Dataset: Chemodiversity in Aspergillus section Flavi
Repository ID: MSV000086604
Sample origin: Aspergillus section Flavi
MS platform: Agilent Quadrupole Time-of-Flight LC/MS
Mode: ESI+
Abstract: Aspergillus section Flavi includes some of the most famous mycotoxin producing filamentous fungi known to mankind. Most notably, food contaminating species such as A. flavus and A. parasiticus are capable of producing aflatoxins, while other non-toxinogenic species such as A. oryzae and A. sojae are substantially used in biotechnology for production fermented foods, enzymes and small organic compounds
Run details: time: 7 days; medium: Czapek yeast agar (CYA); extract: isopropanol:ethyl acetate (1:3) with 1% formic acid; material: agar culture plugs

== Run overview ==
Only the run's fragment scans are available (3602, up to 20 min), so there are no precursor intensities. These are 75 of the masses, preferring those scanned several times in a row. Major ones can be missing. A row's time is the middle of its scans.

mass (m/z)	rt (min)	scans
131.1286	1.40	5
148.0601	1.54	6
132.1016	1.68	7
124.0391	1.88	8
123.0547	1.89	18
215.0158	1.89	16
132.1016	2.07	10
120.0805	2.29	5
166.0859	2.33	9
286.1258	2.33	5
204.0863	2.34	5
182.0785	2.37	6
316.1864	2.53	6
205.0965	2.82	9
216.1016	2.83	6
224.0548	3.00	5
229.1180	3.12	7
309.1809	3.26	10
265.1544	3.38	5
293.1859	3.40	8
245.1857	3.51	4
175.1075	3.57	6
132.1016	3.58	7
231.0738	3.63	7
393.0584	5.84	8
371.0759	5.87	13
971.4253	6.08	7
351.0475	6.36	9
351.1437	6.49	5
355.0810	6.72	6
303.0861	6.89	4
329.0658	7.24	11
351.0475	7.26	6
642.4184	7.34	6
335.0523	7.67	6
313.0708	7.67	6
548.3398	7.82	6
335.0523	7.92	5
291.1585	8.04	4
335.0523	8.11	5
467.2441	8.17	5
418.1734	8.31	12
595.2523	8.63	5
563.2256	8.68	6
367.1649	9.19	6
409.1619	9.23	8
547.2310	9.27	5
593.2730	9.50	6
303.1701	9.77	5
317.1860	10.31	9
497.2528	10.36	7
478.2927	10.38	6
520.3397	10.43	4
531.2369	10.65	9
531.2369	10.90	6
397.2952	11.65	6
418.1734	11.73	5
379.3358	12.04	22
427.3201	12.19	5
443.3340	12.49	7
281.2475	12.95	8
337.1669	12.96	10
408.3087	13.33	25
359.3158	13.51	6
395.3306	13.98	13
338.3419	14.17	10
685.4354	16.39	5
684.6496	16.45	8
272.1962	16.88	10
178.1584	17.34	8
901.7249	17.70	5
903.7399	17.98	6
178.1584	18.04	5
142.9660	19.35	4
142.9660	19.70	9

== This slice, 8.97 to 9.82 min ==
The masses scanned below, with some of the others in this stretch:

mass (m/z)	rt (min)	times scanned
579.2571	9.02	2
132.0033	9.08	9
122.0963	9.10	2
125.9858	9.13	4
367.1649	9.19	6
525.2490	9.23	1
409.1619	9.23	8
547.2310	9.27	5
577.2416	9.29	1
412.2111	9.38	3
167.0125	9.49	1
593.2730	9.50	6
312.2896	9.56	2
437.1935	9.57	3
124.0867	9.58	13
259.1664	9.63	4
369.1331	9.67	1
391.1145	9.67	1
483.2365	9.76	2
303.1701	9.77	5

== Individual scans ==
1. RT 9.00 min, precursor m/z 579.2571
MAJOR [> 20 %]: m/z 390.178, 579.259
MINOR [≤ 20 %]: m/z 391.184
Best ion formula, uncertain: C32H36N4NaO5+. Estimated probability 0.59.

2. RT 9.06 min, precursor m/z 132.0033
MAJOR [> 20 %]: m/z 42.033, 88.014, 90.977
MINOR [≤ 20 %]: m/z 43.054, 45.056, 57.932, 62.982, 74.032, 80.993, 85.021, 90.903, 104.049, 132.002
Likely inorganic or metal-containing ion. This scan alone may not settle the call. Estimated probability 0.78.

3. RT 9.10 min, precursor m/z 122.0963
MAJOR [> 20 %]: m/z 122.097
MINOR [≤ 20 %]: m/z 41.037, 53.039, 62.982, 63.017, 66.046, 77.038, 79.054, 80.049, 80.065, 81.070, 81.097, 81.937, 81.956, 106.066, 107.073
The ion is C8H12N+. Estimated probability 1.00. Class: Pyridines and derivatives.
Peaks:
  53.039: C4H5+
  77.038: C6H5+
  79.054: C6H7+
  80.049: C5H6N+
  81.070: C6H9+
  106.066: C7H8N+
  107.073: C7H9N+•
  122.097: C8H12N+ (precursor)

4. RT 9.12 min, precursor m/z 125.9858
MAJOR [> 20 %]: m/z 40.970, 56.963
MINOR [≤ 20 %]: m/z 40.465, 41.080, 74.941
Likely inorganic or metal-containing ion. This scan alone may not settle the call. Estimated probability 0.78.

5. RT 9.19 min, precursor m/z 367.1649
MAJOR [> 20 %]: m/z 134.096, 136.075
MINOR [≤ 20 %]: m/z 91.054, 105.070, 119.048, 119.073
Likely formula C21H22N2O4 ([M+H]+, ion C21H23N2O4+). Estimated probability 0.72. Class: Carboxylic acids and derivatives.
Peaks:
  91.054: C7H7+
  105.070: C8H9+
  119.048: C8H7O+
  119.073: C8H9N+•
  134.096: C9H12N+
  136.075: C8H10NO+
Structure candidates for C21H22N2O4 [M+H]+, most likely first:
  CC(=O)Oc1ccc(CC2NC(=O)C(Cc3ccccc3)N(C)C2=O)cc1 (in silico): 0.08
  CC(=O)N1C(=O)C(Cc2ccccc2)N(C)C(=O)C1Cc1ccc(O)cc1 (in silico): 0.04
  none of these: 0.88

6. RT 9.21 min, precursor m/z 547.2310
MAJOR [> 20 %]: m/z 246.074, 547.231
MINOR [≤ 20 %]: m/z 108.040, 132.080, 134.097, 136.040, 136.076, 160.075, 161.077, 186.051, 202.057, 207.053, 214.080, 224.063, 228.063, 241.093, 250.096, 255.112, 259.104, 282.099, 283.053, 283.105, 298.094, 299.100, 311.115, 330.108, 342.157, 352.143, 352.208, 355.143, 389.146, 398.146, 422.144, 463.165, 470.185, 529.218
Best ion formula, uncertain: C31H32N4NaO4+. Estimated probability 0.58.
Peaks:
  132.080: C9H10N+
  134.097: C9H12N+
  136.076: C8H10NO+
  160.075: C10H10NO+
  202.057: C8H9N3NaO2+
  207.053: C11H8N2NaO+
  214.080: C6H13N3NaO4+
  224.063: C7H11N3NaO4+
  228.063: C11H11NNaO3+
  246.074: C11H13NNaO4+
  250.096: C15H12N3O+
  255.112: C15H15N2O2+
  259.104: C12H16N2NaO3+
  282.099: C17H13N3Na+
  283.105: C14H16N2NaO3+
  298.094: C17H13N3NaO+
  299.100: C14H16N2NaO4+
  330.108: C19H17NNaO3+
  342.157: C20H21N3NaO+
  389.146: C21H22N2NaO4+
  398.146: C22H21N3NaO3+
  463.165: C29H23N2O4+
  529.218: C31H30N4NaO3+
  547.231: C31H32N4NaO4+ (precursor)
Structure candidates for C31H32N4O4 [M+Na]+, most likely first:
  Miyakamide B1, CC(=O)NC(Cc1ccc(O)cc1)C(=O)N(C)C(Cc1ccccc1)C(=O)NC=Cc1c[nH]c2ccccc12: 0.39
  none of these: 0.61

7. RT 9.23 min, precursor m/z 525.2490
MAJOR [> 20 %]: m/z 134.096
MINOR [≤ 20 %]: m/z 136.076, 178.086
Tentatively Miyakamide B1, CC(=O)NC(Cc1ccc(O)cc1)C(=O)N(C)C(Cc1ccccc1)C(=O)NC=Cc1c[nH]c2ccccc12 or a related isomer (C31H32N4O4, [M+H]+). Estimated probability 0.54. Class: Carboxylic acids and derivatives.
Peaks:
  134.096: C9H12N+
  136.076: C8H10NO+
  178.086: C10H12NO2+

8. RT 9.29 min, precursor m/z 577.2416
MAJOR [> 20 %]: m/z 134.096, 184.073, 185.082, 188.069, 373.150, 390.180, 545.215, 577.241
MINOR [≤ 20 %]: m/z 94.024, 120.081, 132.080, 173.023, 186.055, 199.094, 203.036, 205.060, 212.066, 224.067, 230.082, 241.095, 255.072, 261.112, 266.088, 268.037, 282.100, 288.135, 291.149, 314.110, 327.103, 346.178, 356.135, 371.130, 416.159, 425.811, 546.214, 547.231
Precursor loses CH2O to 547.231, CH4O to 545.215. Small ions: 134.096 C9H12N+, 132.080 C9H10N+, 120.081 C8H10N+. Formula: undetermined. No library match.

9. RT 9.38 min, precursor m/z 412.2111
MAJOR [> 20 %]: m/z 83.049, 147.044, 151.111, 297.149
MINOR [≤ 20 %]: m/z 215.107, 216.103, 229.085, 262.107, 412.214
Best ion formula, uncertain: C24H30NO5+. Estimated probability 0.73.
Peaks:
  83.049: C5H7O+
  147.044: C9H7O2+
  151.111: C10H15O+
  229.085: C14H13O3+
  262.107: C14H16NO4+
  297.149: C19H21O3+
  412.214: C24H30NO5+ (precursor)

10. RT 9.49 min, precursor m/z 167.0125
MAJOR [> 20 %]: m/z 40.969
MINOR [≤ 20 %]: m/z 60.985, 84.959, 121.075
Likely inorganic or metal-containing ion. Estimated probability 0.80.

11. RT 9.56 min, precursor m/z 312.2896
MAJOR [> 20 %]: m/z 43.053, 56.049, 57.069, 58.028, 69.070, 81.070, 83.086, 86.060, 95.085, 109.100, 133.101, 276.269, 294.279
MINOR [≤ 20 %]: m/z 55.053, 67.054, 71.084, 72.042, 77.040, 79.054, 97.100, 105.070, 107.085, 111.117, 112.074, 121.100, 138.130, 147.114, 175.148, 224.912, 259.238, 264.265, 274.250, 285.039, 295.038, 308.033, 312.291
Tentatively the lipid SPB 19:2;O2 (C19H37NO2, [M+H]+). Estimated probability 0.84.
Peaks:
  56.049: C3H6N+
  57.069: C4H9+
  58.028: C2H4NO+
  67.054: C5H7+
  69.070: C5H9+
  79.054: C6H7+
  81.070: C6H9+
  83.086: C6H11+
  86.060: C4H8NO+
  95.085: C7H11+
  105.070: C8H9+
  107.085: C8H11+
  109.100: C8H13+
  111.117: C8H15+
  133.101: C10H13+
  294.279: C19H36NO+
  312.291: C19H38NO2+ (precursor)

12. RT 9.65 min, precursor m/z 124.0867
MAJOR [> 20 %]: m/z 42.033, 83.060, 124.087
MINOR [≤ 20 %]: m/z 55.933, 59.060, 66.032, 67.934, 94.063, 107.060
The ion is C6H10N3+. Estimated probability 1.00.
Peaks:
  42.033: C2H4N+
  59.060: C2H7N2+
  83.060: C4H7N2+
  107.060: C6H7N2+
  124.087: C6H10N3+ (precursor)

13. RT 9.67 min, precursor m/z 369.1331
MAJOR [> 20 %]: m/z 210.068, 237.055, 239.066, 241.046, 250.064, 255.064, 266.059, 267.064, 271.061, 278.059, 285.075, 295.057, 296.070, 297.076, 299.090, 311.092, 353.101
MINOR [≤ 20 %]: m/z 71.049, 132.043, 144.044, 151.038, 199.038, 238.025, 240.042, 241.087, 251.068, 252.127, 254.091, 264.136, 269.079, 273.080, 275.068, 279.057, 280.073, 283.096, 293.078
Likely formula C21H20O6 ([M+H]+, ion C21H21O6+). Estimated probability 0.81.
Peaks:
  71.049: C4H7O+
  151.038: C8H7O3+
  199.038: C12H7O3+
  210.068: C14H10O2+•
  237.055: C15H9O3+
  240.042: C14H8O4+•
  255.064: C15H11O4+
  267.064: C16H11O4+
  269.079: C16H13O4+
  271.061: C15H11O5+
  275.068: C18H11O3+
  280.073: C17H12O4+•
  283.096: C17H15O4+
  285.075: C16H13O5+
  297.076: C17H13O5+
  299.090: C17H15O5+
  311.092: C18H15O5+
  353.101: C20H17O6+

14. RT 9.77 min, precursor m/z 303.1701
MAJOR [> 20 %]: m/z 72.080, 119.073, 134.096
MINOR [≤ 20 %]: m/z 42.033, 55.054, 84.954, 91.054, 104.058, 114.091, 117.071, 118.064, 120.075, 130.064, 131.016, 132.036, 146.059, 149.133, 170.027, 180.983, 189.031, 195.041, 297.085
The ion is C17H23N2O3+. Estimated probability 0.94.
Peaks:
  42.033: C2H4N+
  55.054: C4H7+
  72.080: C4H10N+
  91.054: C7H7+
  114.091: C6H12NO+
  119.073: C8H9N+•
  130.064: C9H8N+
  134.096: C9H12N+
  146.059: C9H8NO+

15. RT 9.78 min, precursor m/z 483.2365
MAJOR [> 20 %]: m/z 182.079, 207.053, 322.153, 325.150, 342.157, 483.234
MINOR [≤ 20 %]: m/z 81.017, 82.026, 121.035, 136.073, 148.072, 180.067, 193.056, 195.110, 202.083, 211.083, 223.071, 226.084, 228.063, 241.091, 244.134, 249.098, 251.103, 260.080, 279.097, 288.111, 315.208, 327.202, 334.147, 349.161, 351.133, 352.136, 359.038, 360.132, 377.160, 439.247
Tentatively Aspergillamide E, CC(=O)NC(C(=O)N(C)C(Cc1ccccc1)C(=O)NC=Cc1c[nH]c2ccccc12)C(C)C or a related isomer (C27H32N4O3, [M+Na]+). This ion alone may not settle the call. Estimated probability 0.58.
Peaks:
  82.026: C2H5NNaO+
  136.073: C6H11NNaO+
  148.072: C4H10N3O3+
  180.067: C12H8N2+•
  182.079: C7H13NNaO3+
  195.110: C8H16N2NaO2+
  202.083: C10H13NNaO2+
  207.053: C11H8N2NaO+
  223.071: C11H10N3NaO+•
  249.098: C11H13N4O3+
  251.103: C15H16NaO2+
  325.150: C17H22N2NaO3+
  334.147: C24H18N2+•
  342.157: C20H21N3NaO+
  349.161: C18H22N4NaO2+
  439.247: C26H32N4NaO+
  483.234: C27H32N4NaO3+ (precursor)

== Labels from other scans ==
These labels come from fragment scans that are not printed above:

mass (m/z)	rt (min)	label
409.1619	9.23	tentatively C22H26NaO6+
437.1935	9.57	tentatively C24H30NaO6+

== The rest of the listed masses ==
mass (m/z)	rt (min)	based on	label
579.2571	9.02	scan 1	tentatively C32H36N4NaO5+
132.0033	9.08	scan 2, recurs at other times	probably an inorganic or metal-containing ion (perhaps background, or a peak's tail)
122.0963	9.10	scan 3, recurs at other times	C8H12N+ (perhaps background, or a peak's tail)
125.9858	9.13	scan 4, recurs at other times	probably an inorganic or metal-containing ion (perhaps background, or a peak's tail)
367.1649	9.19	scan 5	probably C21H22N2O4 [M+H]+
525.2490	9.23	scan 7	tentatively Miyakamide B1 or an isomer, C31H32N4O4 [M+H]+
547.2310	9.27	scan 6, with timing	probably [M+Na]+ of the molecule that gives 525.2490 (tentatively Miyakamide B1 or an isomer)
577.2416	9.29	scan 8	no label
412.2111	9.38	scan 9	tentatively C24H30NO5+
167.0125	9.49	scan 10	probably an inorganic or metal-containing ion
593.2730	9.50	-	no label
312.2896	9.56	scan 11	tentatively SPB 19:2;O2, C19H37NO2 [M+H]+
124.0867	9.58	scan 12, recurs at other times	C6H10N3+ (perhaps background, or a peak's tail)
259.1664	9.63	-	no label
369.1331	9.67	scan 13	probably C21H20O6 [M+H]+
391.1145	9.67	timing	probably [M+Na]+ of the molecule that gives 369.1331 (C21H20O6)
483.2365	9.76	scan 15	tentatively Aspergillamide E or an isomer, C27H32N4O3 [M+Na]+
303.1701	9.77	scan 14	C17H23N2O3+

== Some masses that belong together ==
- At 9.23 min, 2 masses probably come from one molecule, tentatively Miyakamide B1 or an isomer (C31H32N4O4): 525.2490 [M+H]+ and 547.2310 [M+Na]+.
- At 9.67 min, 2 masses probably come from one molecule, C21H20O6: 369.1331 [M+H]+ and 391.1145 [M+Na]+.